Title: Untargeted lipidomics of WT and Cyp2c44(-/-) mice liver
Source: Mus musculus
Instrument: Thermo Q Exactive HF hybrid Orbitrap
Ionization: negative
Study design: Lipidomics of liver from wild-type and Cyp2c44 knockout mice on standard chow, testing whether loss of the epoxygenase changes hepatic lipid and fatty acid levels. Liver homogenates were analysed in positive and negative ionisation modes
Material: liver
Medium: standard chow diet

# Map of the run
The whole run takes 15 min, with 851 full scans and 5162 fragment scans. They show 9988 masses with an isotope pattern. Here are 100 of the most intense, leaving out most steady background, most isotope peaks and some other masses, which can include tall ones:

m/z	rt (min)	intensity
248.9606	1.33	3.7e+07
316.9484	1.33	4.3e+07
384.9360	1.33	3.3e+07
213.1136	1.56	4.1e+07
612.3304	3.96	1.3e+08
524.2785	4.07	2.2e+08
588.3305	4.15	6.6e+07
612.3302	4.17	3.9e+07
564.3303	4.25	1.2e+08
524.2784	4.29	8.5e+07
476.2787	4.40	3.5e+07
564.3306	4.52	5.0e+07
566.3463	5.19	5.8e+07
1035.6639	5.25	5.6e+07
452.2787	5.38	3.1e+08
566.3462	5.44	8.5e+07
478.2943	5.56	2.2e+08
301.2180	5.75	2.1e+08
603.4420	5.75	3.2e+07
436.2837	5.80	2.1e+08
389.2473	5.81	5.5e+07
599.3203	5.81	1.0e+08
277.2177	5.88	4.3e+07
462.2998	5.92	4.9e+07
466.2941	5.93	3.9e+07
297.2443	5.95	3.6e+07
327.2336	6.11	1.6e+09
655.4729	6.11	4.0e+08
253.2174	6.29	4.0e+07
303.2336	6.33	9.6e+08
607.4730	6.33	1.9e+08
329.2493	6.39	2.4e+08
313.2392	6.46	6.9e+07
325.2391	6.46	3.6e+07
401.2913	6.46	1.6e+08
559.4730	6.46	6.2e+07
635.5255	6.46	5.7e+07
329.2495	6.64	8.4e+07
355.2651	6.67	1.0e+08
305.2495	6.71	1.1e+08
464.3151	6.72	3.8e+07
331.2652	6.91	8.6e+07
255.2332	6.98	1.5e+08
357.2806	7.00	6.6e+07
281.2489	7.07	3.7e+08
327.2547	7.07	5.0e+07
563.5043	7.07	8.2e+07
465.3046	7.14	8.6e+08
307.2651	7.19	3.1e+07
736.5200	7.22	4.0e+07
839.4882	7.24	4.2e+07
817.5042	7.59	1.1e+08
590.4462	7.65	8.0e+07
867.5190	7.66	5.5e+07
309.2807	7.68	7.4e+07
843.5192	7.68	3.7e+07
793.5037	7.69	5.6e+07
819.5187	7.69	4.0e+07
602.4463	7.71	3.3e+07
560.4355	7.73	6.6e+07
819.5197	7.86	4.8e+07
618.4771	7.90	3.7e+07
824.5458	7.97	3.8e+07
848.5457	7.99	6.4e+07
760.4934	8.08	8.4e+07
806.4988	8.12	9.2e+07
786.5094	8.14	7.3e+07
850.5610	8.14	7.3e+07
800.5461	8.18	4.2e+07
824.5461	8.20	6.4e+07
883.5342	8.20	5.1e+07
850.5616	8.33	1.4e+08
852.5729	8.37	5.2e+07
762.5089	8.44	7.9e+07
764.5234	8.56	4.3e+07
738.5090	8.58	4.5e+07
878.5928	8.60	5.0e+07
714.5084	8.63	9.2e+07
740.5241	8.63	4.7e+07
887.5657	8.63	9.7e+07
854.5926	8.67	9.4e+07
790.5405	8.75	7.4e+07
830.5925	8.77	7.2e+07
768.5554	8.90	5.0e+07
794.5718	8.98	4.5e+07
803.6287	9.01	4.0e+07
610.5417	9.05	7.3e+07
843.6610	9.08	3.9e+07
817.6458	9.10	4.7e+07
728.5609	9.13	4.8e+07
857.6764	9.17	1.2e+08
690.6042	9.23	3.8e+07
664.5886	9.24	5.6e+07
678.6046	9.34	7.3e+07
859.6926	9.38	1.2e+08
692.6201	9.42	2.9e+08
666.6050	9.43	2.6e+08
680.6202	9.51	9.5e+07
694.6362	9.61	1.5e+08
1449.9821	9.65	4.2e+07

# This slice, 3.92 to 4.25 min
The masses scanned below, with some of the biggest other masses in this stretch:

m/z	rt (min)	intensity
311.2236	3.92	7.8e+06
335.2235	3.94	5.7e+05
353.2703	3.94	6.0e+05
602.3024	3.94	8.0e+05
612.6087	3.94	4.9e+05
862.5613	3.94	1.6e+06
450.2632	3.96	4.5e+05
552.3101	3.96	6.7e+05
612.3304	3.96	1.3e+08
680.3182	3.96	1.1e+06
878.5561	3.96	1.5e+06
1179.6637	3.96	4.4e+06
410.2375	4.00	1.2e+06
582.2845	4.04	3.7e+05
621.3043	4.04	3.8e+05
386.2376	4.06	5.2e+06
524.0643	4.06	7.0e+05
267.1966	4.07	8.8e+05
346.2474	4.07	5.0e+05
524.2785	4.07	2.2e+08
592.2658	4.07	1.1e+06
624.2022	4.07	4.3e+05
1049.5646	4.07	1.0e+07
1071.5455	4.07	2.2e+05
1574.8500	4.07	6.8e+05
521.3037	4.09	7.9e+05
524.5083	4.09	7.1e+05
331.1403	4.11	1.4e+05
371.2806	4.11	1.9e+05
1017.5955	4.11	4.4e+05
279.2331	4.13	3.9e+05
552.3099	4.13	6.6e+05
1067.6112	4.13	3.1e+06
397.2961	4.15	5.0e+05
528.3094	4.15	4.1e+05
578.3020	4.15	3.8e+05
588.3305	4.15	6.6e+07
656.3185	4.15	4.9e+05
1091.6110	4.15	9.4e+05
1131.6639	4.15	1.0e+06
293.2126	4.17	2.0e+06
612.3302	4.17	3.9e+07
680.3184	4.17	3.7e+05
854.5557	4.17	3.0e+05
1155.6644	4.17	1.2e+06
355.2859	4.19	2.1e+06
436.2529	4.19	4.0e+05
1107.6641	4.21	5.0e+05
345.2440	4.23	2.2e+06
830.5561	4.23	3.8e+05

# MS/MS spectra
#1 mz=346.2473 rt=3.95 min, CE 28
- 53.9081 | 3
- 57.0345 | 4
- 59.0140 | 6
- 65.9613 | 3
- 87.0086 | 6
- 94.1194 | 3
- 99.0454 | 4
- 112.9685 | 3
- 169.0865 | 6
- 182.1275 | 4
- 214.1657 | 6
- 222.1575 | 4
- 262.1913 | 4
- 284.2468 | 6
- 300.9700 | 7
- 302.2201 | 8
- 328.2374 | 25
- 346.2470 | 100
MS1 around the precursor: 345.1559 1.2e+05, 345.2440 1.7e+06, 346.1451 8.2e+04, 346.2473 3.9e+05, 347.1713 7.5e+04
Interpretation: Neutral losses: H2O to 328.2374. By mass alone: 99.0454 C5H7O2-, 87.0086 C3H3O3-, 59.0140 C2H3O2-, 57.0345 C3H5O-. No formula scored well. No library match.

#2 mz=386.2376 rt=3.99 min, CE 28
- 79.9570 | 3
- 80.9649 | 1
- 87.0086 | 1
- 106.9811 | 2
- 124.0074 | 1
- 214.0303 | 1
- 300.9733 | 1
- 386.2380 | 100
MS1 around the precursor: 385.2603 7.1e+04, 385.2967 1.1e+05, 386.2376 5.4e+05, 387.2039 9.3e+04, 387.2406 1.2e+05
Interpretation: Tentatively the lipid FA 18:2 amide of taurine (C20H37NO4S, [M-H]-).
Fragment ions:
- 80.9649 HO3S-
- 87.0086 C3H3O3-
- 106.9811 C2H3O3S-
- 124.0074 C2H6NO3S-
- 214.0303 C9H10O4S-•
- 386.2380 precursor

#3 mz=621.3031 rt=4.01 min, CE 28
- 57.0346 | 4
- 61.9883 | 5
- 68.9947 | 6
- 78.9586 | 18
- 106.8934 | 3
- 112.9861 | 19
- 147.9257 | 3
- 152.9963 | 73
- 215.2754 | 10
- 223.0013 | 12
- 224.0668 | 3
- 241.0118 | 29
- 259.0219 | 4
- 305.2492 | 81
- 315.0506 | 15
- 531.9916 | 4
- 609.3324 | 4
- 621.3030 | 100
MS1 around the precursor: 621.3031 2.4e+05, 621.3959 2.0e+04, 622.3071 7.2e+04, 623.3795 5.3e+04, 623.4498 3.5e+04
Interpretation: Lipid: LPI 20:3 (C29H51O12P, [M-H]-). The chain is known only by its carbons and double bonds.
Fragment ions:
- 57.0346 C3H5O-
- 78.9586 O3P-
- 152.9963 C3H6O5P-
- 223.0013 C6H8O7P-
- 241.0118 C6H10O8P-
- 259.0219 C6H12O9P-
- 305.2492 C20H33O2-
- 315.0506 C16H11O7-
- 621.3030 precursor

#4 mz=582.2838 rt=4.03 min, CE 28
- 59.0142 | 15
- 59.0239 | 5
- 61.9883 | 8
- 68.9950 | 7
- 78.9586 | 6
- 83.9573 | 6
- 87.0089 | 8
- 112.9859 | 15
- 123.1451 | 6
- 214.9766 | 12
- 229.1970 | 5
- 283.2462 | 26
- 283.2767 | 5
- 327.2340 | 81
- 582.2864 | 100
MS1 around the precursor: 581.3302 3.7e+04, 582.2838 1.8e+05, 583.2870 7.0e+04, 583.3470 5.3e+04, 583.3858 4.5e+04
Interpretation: By mass alone: 87.0089 C3H3O3-, 59.0142 C2H3O2-. No formula scored well. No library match.

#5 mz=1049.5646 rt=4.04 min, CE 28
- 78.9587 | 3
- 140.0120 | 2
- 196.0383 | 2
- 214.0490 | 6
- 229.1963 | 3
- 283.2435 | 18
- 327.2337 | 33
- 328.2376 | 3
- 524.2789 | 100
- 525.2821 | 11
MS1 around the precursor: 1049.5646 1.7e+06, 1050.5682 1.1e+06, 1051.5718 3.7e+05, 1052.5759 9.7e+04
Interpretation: Best ion formula, uncertain: C54H87N2O14P2-. Some main peaks are unassigned, so the spectrum may be mixed.

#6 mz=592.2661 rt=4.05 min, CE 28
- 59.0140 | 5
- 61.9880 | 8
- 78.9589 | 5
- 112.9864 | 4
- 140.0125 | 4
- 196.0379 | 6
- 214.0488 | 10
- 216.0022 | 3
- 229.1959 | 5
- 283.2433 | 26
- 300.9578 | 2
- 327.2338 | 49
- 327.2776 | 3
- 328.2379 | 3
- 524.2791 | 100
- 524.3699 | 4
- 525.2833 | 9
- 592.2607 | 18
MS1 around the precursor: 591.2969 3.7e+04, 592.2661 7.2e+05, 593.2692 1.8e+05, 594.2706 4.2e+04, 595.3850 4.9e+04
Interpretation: Tentatively the lipid LPE 22:6 (C27H44NO7P, [M-H+HCOONa]-). This ion alone may not settle the call.
Fragment ions:
- 59.0140 C2H3O2-
- 78.9589 O3P-
- 229.1959 C17H25-
- 283.2433 C21H31-
- 327.2338 C22H31O2-
- 524.2791 C27H43NO7P- (CHNaO2 lost)
- 592.2607 precursor

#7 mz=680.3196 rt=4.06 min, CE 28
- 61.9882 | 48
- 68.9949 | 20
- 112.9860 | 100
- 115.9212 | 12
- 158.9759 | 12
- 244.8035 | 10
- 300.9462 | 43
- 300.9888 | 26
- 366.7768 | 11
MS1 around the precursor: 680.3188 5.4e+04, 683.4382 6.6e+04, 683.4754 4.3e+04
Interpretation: The ion is C32H52NNaO11P-. This ion alone may not settle the call.
Fragment ions:
- 68.9949 CH2NaO2-
- 112.9860 C2H2NaO4-

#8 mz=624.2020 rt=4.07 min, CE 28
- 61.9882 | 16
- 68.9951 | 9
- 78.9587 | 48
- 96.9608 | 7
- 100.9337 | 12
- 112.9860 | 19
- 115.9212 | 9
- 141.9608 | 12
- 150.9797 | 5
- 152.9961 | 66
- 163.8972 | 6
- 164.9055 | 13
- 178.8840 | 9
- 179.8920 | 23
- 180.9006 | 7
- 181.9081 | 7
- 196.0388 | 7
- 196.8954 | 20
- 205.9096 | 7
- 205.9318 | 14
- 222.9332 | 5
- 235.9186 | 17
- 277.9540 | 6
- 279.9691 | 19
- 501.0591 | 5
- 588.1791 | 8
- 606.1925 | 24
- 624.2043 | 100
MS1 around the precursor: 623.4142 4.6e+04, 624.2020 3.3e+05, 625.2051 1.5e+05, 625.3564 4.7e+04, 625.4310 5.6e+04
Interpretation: Neutral losses: H2O to 606.1925, 2 H2O to 588.1791. No formula scored well. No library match.

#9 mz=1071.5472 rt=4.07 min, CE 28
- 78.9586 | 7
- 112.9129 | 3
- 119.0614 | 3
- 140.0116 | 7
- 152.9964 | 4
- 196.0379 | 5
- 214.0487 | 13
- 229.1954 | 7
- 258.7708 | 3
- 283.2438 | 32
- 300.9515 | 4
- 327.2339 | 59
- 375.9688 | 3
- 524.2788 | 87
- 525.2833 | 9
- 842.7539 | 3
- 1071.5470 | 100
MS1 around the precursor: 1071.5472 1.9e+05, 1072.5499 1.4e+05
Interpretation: Appears at about the same time as scan 6, and together they fit one molecule, C27H44NO7P, as [M-H+HCOONa]- there and [2M+Na-2H]- here. The ion is then C54H86N2NaO14P2-.
Fragment ions:
- 78.9586 O3P-
- 1071.5470 precursor

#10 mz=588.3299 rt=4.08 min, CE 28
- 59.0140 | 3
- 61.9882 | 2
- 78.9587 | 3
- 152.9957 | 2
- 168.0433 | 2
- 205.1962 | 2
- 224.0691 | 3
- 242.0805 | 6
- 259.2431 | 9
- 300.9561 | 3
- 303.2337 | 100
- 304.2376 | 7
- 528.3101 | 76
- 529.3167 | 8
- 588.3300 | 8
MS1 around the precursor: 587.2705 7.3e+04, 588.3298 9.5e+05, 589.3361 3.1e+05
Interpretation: Lipid: LPC 20:4 (C28H50NO7P, [M+HCOO]-).
Fragment ions:
- 242.0805 C7H17NO6P-
- 259.2431 C19H31-
- 303.2337 C20H31O2-
- 528.3101 C27H47NO7P- (C2H4O2 lost)
- 588.3300 precursor

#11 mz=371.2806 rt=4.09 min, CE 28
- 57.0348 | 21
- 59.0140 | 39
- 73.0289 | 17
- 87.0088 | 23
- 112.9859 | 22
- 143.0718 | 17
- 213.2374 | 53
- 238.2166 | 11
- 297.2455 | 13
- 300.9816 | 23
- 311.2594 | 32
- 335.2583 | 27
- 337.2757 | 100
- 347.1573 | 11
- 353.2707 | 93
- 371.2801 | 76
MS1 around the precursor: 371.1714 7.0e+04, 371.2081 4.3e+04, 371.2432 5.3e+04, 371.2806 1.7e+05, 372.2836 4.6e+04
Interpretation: The ion is C21H39O5-.
Fragment ions:
- 57.0348 C3H5O-
- 59.0140 C2H3O2-
- 73.0289 C3H5O2-
- 87.0088 C3H3O3-
- 143.0718 C7H11O3-
- 311.2594 C19H35O3- (C2H4O2 lost)
- 335.2583 C21H35O3- (2 H2O lost)
- 353.2707 C21H37O4- (H2O lost)
- 371.2801 precursor

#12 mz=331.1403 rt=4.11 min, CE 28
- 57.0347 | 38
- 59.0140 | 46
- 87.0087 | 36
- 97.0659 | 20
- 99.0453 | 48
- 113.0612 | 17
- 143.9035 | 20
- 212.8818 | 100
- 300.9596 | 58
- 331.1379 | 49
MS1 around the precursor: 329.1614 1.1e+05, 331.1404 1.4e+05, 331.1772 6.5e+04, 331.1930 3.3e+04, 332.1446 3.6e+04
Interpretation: Best ion formula, uncertain: C15H23O8-. This spectrum alone may not be enough to confirm it.
Fragment ions:
- 57.0347 C3H5O-
- 59.0140 C2H3O2-
- 87.0087 C3H3O3-
- 97.0659 C6H9O-
- 99.0453 C5H7O2-
- 113.0612 C6H9O2-
- 331.1379 precursor

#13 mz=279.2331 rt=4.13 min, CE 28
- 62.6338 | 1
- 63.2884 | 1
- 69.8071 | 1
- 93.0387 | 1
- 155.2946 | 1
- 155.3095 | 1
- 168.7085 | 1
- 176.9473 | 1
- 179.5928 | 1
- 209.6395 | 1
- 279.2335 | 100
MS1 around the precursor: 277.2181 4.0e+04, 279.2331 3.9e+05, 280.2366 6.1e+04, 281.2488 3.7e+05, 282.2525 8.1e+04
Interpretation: Best ion formula, uncertain: C18H31O2-. A better scan would help confirm this.

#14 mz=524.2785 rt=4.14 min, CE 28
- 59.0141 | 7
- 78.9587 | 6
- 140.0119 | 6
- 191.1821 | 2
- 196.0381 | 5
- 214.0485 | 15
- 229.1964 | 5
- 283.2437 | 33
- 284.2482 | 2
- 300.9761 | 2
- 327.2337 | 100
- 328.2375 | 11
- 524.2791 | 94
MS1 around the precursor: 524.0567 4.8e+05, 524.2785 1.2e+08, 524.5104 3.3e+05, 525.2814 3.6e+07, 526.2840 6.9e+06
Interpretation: Comes out with scan 6, and together they fit one molecule, C27H44NO7P, as [M-H+HCOONa]- there and [M-H]- here. [M-H]- of LPE 22:6, C27H44NO7P (rule-based lipid annotation).
Fragment ions:
- 59.0141 C2H3O2-
- 78.9587 O3P-
- 140.0119 C2H7NO4P-
- 196.0381 C5H11NO5P-
- 214.0485 C5H13NO6P-
- 229.1964 C17H25-
- 283.2437 C21H31-
- 327.2337 C22H31O2-
- 524.2791 precursor

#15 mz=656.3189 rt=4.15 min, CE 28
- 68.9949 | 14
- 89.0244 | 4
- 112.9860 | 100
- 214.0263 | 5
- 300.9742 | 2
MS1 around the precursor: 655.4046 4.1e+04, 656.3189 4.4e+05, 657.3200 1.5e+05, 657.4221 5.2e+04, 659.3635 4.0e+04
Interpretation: Comes out with scan 10, and together they fit one molecule, C28H50NO7P, as [M+HCOO]- there and [M+HCOO+HCOONa]- here. The ion is then C30H52NNaO11P-.
Fragment ions:
- 68.9949 CH2NaO2-
- 89.0244 C3H5O3-
- 112.9860 C2H2NaO4-
- 214.0263 C6H10NNaO4P-

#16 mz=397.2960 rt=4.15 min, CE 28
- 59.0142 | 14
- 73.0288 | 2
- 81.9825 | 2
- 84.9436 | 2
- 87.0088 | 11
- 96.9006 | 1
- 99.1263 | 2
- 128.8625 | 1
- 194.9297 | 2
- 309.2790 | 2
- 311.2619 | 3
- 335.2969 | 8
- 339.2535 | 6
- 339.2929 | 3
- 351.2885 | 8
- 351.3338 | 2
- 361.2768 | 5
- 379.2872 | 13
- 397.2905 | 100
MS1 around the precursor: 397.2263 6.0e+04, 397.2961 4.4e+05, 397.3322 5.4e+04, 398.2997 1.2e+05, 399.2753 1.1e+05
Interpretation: Candidate ion formulas, none certain: C23H41O5- 0.97. Under C23H41O5-: fragment formulas: 379.2872 C23H39O4-, 361.2768 C23H37O3-, 339.2535 C20H35O4-, 335.2969 C22H39O2-, 87.0088 C3H3O3-, 73.0288 C3H5O2-, 59.0142 C2H3O2-. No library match.

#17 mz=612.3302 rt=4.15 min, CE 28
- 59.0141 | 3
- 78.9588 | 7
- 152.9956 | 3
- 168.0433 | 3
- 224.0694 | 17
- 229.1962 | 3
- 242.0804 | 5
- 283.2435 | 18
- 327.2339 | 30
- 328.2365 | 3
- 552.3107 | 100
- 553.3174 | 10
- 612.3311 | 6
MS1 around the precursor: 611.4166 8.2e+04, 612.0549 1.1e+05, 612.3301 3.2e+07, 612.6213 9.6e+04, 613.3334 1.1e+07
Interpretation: Lipid: LPC 22:6 (C30H50NO7P, [M+HCOO]-).
Fragment ions:
- 78.9588 O3P-
- 224.0694 C7H15NO5P-
- 242.0804 C7H17NO6P-
- 283.2435 C21H31-
- 327.2339 C22H31O2-
- 552.3107 C29H47NO7P- (C2H4O2 lost)
- 553.3174 C29H48NO7P-•
- 612.3311 precursor

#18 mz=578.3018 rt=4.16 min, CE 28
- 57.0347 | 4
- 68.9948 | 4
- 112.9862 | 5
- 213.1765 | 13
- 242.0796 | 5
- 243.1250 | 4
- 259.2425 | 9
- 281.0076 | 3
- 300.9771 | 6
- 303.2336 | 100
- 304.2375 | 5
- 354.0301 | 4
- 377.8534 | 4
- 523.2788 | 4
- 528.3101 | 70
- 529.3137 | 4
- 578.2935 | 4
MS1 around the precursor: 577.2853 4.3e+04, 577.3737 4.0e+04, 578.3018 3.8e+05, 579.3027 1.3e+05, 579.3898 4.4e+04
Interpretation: Appears at about the same time as scan 10, and together they fit one molecule, C28H50NO7P, as [M+HCOO]- there and [M+Cl]- here. That would make the ion C28H50ClNO7P-.
Fragment ions:
- 259.2425 C19H31-
- 303.2336 C20H31O2-

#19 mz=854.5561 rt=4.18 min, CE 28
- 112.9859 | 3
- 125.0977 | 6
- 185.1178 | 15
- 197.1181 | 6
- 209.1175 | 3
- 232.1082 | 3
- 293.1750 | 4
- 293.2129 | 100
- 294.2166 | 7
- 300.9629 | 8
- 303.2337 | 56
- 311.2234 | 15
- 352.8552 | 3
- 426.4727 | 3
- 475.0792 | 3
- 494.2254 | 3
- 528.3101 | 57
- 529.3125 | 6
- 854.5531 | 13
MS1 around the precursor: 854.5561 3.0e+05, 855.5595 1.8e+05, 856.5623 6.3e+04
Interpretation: Tentatively the lipid PS O-38:5 (C44H78NO9P, [M+CH3COO]-).
Fragment ions:
- 125.0977 C8H13O-
- 185.1178 C10H17O3-
- 197.1181 C11H17O3-
- 293.2129 C18H29O3-
- 303.2337 C20H31O2-
- 311.2234 C18H31O4-
- 528.3101 C27H47NO7P-
- 854.5531 precursor

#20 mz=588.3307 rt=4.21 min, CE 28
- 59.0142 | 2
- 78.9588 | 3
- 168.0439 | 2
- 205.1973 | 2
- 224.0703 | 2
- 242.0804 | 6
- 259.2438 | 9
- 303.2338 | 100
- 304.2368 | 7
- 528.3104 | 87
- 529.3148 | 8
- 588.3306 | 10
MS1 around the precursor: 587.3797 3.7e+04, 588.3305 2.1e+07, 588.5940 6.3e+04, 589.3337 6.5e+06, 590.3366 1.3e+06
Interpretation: [M+HCOO]- of LPC 20:4, C28H50NO7P (rule-based lipid annotation).
Fragment ions:
- 242.0804 C7H17NO6P-
- 259.2438 C19H31-
- 303.2338 C20H31O2-
- 528.3104 C27H47NO7P- (C2H4O2 lost)
- 588.3306 precursor

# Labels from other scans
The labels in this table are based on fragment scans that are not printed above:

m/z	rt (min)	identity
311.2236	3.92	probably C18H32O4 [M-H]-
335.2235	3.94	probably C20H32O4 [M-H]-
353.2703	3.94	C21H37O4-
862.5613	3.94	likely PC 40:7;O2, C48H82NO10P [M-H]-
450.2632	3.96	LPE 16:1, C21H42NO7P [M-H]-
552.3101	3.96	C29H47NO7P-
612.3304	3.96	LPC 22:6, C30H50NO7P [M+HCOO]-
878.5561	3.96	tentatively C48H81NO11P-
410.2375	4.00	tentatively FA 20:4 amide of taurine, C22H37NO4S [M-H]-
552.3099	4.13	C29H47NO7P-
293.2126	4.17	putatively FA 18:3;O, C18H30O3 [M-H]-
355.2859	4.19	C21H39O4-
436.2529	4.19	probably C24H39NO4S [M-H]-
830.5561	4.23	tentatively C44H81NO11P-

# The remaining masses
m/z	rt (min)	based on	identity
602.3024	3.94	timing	probably [M+Cl]- of the molecule that gives 612.3304 (LPC 22:6)
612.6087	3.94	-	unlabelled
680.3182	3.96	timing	probably [M+HCOO+HCOONa]- of the molecule that gives 612.3304 (LPC 22:6)
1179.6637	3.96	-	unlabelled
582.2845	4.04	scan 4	unlabelled
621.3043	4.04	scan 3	LPI 20:3, C29H51O12P [M-H]-
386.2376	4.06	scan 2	tentatively FA 18:2 amide of taurine, C20H37NO4S [M-H]-
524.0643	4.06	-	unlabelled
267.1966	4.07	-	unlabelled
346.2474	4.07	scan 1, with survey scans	probably an isotope peak of 345.2441
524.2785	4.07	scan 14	LPE 22:6, C27H44NO7P [M-H]-
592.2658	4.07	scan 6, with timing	probably [M-H+HCOONa]- of the molecule that gives 524.2785 (LPE 22:6)
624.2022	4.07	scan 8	unlabelled
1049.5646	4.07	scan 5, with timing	probably [2M-H]- of the molecule that gives 524.2785 (LPE 22:6)
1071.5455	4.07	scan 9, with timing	probably [2M+Na-2H]- of the molecule that gives 524.2785 (LPE 22:6)
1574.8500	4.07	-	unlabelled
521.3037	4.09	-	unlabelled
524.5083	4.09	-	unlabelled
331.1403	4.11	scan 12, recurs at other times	tentatively C15H23O8- (perhaps background, or a peak's tail)
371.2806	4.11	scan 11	C21H39O5-
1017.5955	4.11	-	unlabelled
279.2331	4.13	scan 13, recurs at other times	tentatively C18H31O2- (perhaps background, or a peak's tail)
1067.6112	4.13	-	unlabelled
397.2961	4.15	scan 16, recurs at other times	unlabelled (perhaps background, or a peak's tail)
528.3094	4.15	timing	probably an in-source fragment of the molecule that gives 588.3305 (LPC 20:4)
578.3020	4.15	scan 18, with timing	probably [M+Cl]- of the molecule that gives 588.3305 (LPC 20:4)
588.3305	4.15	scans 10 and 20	LPC 20:4, C28H50NO7P [M+HCOO]-
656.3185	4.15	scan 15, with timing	probably [M+HCOO+HCOONa]- of the molecule that gives 588.3305 (LPC 20:4)
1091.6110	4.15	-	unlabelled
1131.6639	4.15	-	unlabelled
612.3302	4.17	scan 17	LPC 22:6, C30H50NO7P [M+HCOO]-
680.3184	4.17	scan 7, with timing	probably [M+HCOO+HCOONa]- of the molecule that gives 612.3302 (LPC 22:6)
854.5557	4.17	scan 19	tentatively PS O-38:5, C44H78NO9P [M+CH3COO]-
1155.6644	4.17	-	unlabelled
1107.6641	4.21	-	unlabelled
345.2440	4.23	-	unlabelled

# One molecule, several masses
- At 3.96 min, 3 masses probably come from one molecule, LPC 22:6 (C30H50NO7P): 612.3304 [M+HCOO]-, 602.3024 [M+Cl]- and 680.3182 [M+HCOO+HCOONa]-.
- At 4.07 min, 4 masses probably come from one molecule, LPE 22:6 (C27H44NO7P): 524.2785 [M-H]-, 592.2658 [M-H+HCOONa]-, 1049.5646 [2M-H]- and 1071.5455 [2M+Na-2H]-.
- At 4.15 min, 4 masses probably come from one molecule, LPC 20:4 (C28H50NO7P): 588.3305 [M+HCOO]-, 578.3020 [M+Cl]-, 656.3185 [M+HCOO+HCOONa]- and 528.3094 fragment.
- At 4.17 min, 2 masses probably come from one molecule, LPC 22:6 (C30H50NO7P): 612.3302 [M+HCOO]- and 680.3184 [M+HCOO+HCOONa]-.